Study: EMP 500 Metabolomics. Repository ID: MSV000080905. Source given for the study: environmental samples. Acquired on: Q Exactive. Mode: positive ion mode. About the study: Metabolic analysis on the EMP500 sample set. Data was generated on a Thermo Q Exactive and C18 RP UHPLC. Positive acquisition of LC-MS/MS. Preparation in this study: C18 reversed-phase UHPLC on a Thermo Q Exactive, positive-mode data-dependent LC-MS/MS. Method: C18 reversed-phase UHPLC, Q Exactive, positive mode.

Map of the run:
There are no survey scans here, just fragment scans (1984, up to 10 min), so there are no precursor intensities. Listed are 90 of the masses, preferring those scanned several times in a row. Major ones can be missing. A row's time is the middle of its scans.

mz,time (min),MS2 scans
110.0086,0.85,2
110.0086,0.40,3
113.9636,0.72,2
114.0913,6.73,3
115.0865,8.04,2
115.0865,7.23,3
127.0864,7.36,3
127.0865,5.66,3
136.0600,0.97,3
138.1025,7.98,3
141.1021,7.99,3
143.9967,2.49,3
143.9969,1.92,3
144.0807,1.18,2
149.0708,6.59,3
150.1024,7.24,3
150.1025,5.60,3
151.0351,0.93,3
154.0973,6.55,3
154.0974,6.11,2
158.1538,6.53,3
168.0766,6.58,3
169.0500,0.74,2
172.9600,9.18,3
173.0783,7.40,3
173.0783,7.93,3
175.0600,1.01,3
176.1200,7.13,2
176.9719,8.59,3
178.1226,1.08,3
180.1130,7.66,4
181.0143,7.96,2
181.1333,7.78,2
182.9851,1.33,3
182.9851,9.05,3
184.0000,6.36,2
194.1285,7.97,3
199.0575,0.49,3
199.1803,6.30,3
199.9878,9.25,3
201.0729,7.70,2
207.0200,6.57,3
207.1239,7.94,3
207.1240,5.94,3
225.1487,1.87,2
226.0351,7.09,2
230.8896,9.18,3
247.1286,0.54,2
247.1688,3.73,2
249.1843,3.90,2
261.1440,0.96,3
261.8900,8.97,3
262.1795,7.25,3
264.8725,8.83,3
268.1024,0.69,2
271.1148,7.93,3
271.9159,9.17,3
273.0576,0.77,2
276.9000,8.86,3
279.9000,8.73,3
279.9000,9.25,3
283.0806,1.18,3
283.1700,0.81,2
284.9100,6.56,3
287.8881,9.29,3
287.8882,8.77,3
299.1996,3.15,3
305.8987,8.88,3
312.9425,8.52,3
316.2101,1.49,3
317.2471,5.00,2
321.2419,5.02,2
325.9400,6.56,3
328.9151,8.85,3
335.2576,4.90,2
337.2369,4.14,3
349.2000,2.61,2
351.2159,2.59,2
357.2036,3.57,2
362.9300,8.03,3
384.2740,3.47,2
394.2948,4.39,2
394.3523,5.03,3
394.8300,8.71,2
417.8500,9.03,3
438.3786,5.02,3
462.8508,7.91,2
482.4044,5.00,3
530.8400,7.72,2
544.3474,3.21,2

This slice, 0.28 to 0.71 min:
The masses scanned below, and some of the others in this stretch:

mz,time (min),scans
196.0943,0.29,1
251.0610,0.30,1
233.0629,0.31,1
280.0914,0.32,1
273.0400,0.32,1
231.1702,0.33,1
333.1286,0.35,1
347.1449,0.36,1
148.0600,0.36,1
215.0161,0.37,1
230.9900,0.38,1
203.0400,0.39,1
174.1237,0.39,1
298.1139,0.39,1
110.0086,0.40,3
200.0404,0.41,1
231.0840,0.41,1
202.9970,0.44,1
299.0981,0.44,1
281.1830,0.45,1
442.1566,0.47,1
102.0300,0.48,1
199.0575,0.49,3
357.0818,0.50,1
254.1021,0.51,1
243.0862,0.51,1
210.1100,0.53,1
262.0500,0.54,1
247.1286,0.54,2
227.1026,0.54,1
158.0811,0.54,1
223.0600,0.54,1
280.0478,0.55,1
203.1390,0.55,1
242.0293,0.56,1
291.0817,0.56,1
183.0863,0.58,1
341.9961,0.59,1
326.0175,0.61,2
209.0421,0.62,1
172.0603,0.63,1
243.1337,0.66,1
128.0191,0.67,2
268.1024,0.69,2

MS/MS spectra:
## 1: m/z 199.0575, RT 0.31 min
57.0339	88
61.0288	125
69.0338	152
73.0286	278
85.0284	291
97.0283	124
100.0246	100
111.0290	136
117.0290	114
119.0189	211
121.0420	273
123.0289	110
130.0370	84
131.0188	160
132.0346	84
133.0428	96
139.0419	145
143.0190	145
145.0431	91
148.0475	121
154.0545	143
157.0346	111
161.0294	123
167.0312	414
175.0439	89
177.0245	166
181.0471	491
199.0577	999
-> Best ion formula, uncertain: C7H12NaO5+.

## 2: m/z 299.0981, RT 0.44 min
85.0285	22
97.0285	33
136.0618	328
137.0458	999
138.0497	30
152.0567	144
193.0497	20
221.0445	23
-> Best ion formula, uncertain: C11H15N4O6+. (p = 0.61).
Annotated peaks:
  137.0458: C5H5N4O+

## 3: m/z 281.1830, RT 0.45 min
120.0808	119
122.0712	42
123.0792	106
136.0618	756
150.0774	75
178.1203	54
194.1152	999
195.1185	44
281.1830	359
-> Composition C13H26N2NaO3+; not identified further. Another ion of the same compound would help confirm this. (p = 0.97).
Annotated peaks:
  120.0808: C8H10N+
  178.1203: C9H17NNaO+
  194.1152: C9H17NNaO2+ (loss of C4H9NO)
  281.1830: C13H26N2NaO3+ precursor

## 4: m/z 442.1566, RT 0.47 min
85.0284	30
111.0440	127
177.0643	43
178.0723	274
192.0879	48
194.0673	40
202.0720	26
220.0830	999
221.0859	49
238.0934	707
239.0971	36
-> C17H24N5O9+; most likely C17H23N5O9 as [M+H]+. No structure assigned. (p = 0.90).
Annotated peaks:
  111.0440: C6H7O2+
  178.0723: C7H8N5O+
  192.0879: C8H10N5O+
  194.0673: C7H8N5O2+
  220.0830: C9H10N5O2+

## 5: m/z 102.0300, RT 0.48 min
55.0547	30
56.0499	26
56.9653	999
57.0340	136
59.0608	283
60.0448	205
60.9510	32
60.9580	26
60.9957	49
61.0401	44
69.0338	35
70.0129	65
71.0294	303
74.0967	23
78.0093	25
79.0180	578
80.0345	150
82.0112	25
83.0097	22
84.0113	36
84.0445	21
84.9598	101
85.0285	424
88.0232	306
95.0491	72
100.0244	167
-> Low-mass fragments fit 85.0285 C4H5O2+, 57.0340 C3H5O+.

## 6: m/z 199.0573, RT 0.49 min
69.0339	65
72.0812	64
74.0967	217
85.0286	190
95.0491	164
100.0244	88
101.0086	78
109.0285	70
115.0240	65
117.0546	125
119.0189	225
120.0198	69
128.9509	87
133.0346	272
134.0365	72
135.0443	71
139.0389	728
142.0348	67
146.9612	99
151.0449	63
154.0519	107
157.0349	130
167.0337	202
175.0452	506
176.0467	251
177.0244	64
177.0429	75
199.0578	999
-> Composition C7H12NaO5+; not identified further. This scan alone may not settle the call.

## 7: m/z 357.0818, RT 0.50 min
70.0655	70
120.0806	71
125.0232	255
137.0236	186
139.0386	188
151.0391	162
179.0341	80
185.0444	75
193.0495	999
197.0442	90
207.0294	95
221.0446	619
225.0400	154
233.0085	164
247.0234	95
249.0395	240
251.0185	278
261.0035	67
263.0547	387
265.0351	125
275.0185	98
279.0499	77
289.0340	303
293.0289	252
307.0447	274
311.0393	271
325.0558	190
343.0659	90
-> C15H17O10+; most likely C15H16O10 as [M+H]+. No structure assigned. (p = 0.78).
Annotated peaks:
  125.0232: C6H5O3+
  137.0236: C7H5O3+
  139.0386: C7H7O3+
  151.0391: C8H7O3+
  179.0341: C9H7O4+
  185.0444: C8H9O5+
  193.0495: C10H9O4+
  197.0442: C9H9O5+
  207.0294: C10H7O5+
  221.0446: C11H9O5+
  225.0400: C10H9O6+
  247.0234: C12H7O6+
  249.0395: C12H9O6+
  251.0185: C11H7O7+
  263.0547: C13H11O6+ (loss of C2H6O4)
  265.0351: C12H9O7+ (loss of C3H8O3)
  275.0185: C13H7O7+
  279.0499: C13H11O7+ (loss of C2H6O3)
  289.0340: C14H9O7+
  293.0289: C13H9O8+
  307.0447: C14H11O8+
  311.0393: C13H11O9+ (loss of C2H6O)
  325.0558: C14H13O9+ (loss of CH4O)
  343.0659: C14H15O10+ (loss of CH2)
Candidates for C15H16O10 [M+H]+, with the chance of each:
  7% COC(=O)C1C(=O)C(C(=O)OC)C12C(C(=O)OC)C(=O)C2C(=O)OC
  5% pentamethyl cyclopenta-1,3-diene-1,2,3,4,5-pentacarboxylate, COC(=O)C1=C(C(=O)OC)C(C(=O)OC)C(C(=O)OC)=C1C(=O)OC
  88% other

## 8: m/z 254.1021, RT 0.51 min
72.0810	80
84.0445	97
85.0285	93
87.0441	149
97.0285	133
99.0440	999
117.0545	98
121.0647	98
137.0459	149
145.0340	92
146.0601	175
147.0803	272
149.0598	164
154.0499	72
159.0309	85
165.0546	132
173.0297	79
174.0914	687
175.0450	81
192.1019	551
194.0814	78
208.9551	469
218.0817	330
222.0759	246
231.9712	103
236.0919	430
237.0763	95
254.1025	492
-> Composition C12H16NO5+; not identified further. (p = 0.99).
Annotated peaks:
  72.0810: C4H10N+
  84.0445: C4H6NO+
  85.0285: C4H5O2+
  87.0441: C4H7O2+
  97.0285: C5H5O2+
  99.0440: C5H7O2+
  117.0545: C5H9O3+
  121.0647: C8H9O+
  146.0601: C9H8NO+
  147.0803: C10H11O+
  149.0598: C9H9O2+
  154.0499: C7H8NO3+
  165.0546: C9H9O3+ (loss of C3H7NO2)
  174.0914: C11H12NO+ (loss of CH4O4)
  192.1019: C11H14NO2+ (loss of CH2O3)
  194.0814: C10H12NO3+ (loss of C2H4O2)
  218.0817: C12H12NO3+ (loss of 2 H2O)
  222.0759: C11H12NO4+ (loss of CH4O)
  236.0919: C12H14NO4+ (loss of H2O)
  237.0763: C12H13O5+ (loss of NH3)
  254.1025: C12H16NO5+ precursor

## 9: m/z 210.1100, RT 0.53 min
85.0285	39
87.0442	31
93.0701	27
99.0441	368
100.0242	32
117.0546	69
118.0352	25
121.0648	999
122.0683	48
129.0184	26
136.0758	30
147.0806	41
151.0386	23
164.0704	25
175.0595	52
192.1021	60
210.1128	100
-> Low-mass fragments fit 117.0546 C5H9O3+, 99.0441 C5H7O2+. Candidate ion formulas, none certain: C9H17NNaO3+ 0.10.

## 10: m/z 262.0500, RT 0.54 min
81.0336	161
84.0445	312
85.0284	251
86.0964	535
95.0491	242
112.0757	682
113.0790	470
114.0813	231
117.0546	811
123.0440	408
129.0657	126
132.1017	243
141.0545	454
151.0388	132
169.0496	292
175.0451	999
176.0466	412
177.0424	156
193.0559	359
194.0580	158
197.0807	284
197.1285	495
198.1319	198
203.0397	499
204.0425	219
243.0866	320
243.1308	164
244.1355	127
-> Low-mass fragments fit 129.0657 C5H9N2O2+, 123.0440 C7H7O2+, 117.0546 C5H9O3+, 112.0757 C6H10NO+, 95.0491 C6H7O+, 85.0284 C4H5O2+, 84.0445 C4H6NO+, 81.0336 C5H5O+. Possible markers: 84.0445 (glutamate or glutamine fragment).

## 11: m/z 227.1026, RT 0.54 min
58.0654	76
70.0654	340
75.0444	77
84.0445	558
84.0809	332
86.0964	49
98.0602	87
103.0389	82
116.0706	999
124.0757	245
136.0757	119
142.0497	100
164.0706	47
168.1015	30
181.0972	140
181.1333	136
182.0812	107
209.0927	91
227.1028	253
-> Formula C10H14N2O4, ion [M+H]+. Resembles PyroGlu-Pro (O=C1CCC(C(=O)N2CCCC2C(=O)O)N1) but not peak for peak; possibly an isomer.
Annotated peaks:
  70.0654: C4H8N+
  84.0445: C4H6NO+
  84.0809: C5H10N+
  86.0964: C5H12N+
  98.0602: C5H8NO+
  116.0706: C5H10NO2+
  136.0757: C8H10NO+ (loss of C2H5NO3)
  164.0706: C9H10NO2+ (loss of CH5NO2)
  181.0972: C9H13N2O2+ (loss of CH2O2)
  182.0812: C9H12NO3+ (loss of CH3NO)
  209.0927: C10H13N2O3+ (loss of H2O)
  227.1028: C10H15N2O4+ precursor

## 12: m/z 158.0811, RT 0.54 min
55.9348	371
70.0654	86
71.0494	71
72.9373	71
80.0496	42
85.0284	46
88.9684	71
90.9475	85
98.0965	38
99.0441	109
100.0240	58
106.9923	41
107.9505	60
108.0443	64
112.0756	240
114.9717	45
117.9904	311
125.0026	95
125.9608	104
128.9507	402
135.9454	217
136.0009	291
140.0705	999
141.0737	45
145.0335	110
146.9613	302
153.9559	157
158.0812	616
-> Best ion formula, uncertain: C7H12NO3+. Much of the strong signal is not assigned to this ion.

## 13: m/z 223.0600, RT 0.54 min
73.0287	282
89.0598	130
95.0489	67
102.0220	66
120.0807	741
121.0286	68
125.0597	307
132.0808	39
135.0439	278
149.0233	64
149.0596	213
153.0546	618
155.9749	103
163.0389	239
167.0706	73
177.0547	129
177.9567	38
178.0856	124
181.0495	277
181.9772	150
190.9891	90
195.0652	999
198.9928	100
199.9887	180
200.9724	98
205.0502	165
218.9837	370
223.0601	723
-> Mass differences fit CO to 195.0652, C2H2O to 181.0495, C2H4O2 to 163.0389, C2H2O3 to 149.0596. Low-mass fragments fit 153.0546 C8H9O3+, 125.0597 C7H9O2+, 73.0287 C3H5O2+.

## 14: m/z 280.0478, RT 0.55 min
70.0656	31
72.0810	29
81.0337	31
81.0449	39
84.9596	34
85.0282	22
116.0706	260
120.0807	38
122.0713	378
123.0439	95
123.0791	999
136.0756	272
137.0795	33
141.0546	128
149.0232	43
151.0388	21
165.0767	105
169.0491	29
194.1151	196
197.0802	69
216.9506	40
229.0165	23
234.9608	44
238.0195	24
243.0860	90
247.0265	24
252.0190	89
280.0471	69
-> Low-mass fragments fit 141.0546 C7H9O3+, 122.0713 C6H8N3+, 116.0706 C5H10NO2+. Candidate ion formulas, none certain: C12H11ClN3O3+ 0.41.

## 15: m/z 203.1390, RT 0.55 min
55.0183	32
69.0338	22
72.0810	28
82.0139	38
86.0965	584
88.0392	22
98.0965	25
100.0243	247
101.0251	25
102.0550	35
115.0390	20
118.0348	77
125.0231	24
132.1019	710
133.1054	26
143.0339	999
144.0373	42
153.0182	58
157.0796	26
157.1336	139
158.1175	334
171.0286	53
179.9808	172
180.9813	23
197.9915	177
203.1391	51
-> C9H19N2O3+; most likely C9H18N2O3 as [M+H]+. No structure assigned. (p = 0.84).
Annotated peaks:
  86.0965: C5H12N+
  132.1019: C6H14NO2+ (loss of C3H5NO)
  157.1336: C8H17N2O+ (loss of CH2O2)
  158.1175: C8H16NO2+ (loss of CH3NO)
  203.1391: C9H19N2O3+ precursor
Candidates for C9H18N2O3 [M+H]+, with the chance of each:
  20% Ala-Ile, CCC(C)C(NC(=O)C(C)N)C(=O)O
  20% Ala-Leu, CC(C)CC(NC(=O)C(C)N)C(=O)O
  60% other

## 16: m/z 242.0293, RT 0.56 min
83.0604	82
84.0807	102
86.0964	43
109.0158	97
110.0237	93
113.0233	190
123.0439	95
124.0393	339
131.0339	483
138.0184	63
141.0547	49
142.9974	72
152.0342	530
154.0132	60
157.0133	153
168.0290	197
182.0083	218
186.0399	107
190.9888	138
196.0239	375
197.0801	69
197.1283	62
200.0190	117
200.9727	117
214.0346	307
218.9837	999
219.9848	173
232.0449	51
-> C9H8NO7+; most likely C9H7NO7 as [M+H]+. No structure assigned. (p = 0.82).
Annotated peaks:
  110.0237: C5H4NO2+
  113.0233: C5H5O3+
  123.0439: C7H7O2+
  124.0393: C6H6NO2+
  138.0184: C6H4NO3+
  142.9974: C5H3O5+ (loss of C4H5NO2)
  152.0342: C7H6NO3+ (loss of C2H2O4)
  154.0132: C6H4NO4+ (loss of C3H4O3)
  157.0133: C6H5O5+ (loss of C3H3NO2)
  168.0290: C7H6NO4+ (loss of C2H2O3)
  182.0083: C7H4NO5+ (loss of C2H4O2)
  186.0399: C7H8NO5+ (loss of C2O2)
  196.0239: C8H6NO5+ (loss of CH2O2)
  200.0190: C7H6NO6+ (loss of C2H2O)
  214.0346: C8H8NO6+ (loss of CO)

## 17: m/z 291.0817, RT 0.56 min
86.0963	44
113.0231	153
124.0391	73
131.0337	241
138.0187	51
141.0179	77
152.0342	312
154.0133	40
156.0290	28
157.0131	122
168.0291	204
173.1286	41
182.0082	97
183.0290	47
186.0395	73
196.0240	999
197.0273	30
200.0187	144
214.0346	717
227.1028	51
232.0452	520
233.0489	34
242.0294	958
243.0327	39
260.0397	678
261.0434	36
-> Composition C10H15N2O8+; not identified further. (p = 0.98).
Annotated peaks:
  86.0963: C5H12N+
  113.0231: C5H5O3+
  124.0391: C6H6NO2+
  131.0337: C5H7O4+
  138.0187: C6H4NO3+
  141.0179: C6H5O4+
  152.0342: C7H6NO3+
  157.0131: C6H5O5+
  168.0291: C7H6NO4+
  182.0082: C7H4NO5+
  183.0290: C8H7O5+
  186.0395: C7H8NO5+
  196.0240: C8H6NO5+
  200.0187: C7H6NO6+ (loss of C3H9NO2)
  214.0346: C8H8NO6+ (loss of C2H7NO2)
  232.0452: C8H10NO7+ (loss of C2H5NO)
  242.0294: C9H8NO7+
  260.0397: C9H10NO8+ (loss of CH5N)

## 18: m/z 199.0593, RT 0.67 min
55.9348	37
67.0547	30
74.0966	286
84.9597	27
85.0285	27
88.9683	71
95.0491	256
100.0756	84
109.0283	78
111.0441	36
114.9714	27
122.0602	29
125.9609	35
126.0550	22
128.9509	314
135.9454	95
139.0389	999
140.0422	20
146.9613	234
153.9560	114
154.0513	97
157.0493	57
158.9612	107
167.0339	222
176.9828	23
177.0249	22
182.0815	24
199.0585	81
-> C9H11O5+; most likely C9H10O5 as [M+H]+. No structure assigned. (p = 0.90).
Annotated peaks:
  95.0491: C6H7O+
  109.0283: C6H5O2+ (loss of C3H6O3)
  139.0389: C7H7O3+ (loss of C2H4O2)
  157.0493: C7H9O4+ (loss of C2H2O)
  167.0339: C8H7O4+ (loss of CH4O)
  199.0585: C9H11O5+ precursor

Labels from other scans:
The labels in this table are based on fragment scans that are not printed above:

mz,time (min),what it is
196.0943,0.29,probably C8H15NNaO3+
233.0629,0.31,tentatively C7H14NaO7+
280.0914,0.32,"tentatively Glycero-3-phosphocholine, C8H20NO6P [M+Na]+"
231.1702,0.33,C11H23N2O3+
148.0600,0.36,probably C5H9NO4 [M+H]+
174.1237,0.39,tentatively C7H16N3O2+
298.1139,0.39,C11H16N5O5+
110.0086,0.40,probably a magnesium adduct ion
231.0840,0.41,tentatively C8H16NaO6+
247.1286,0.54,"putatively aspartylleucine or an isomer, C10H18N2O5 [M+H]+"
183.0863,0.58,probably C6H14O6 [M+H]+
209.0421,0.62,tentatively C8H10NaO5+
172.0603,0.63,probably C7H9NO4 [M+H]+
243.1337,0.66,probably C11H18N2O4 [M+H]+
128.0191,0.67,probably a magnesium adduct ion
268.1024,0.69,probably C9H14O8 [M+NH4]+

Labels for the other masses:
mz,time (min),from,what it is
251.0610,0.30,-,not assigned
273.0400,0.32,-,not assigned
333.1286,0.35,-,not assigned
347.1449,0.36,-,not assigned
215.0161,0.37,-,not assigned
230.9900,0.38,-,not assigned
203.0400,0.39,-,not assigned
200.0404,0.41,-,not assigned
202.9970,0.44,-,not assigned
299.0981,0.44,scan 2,tentatively C11H15N4O6+
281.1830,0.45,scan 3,probably C13H26N2NaO3+
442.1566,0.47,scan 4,probably C17H23N5O9 [M+H]+
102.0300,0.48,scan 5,not assigned
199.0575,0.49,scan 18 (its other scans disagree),probably C9H10O5 [M+H]+
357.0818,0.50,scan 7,probably C15H16O10 [M+H]+
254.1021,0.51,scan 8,C12H16NO5+
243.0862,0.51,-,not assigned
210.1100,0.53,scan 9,not assigned
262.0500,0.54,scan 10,not assigned
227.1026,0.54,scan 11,"tentatively PyroGlu-Pro or an isomer, C10H14N2O4 [M+H]+"
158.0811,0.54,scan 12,tentatively C7H12NO3+ (the spectrum may be mixed)
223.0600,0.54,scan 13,not assigned
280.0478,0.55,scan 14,not assigned
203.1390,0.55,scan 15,probably C9H18N2O3 [M+H]+
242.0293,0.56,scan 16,probably C9H7NO7 [M+H]+
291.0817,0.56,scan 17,C10H15N2O8+
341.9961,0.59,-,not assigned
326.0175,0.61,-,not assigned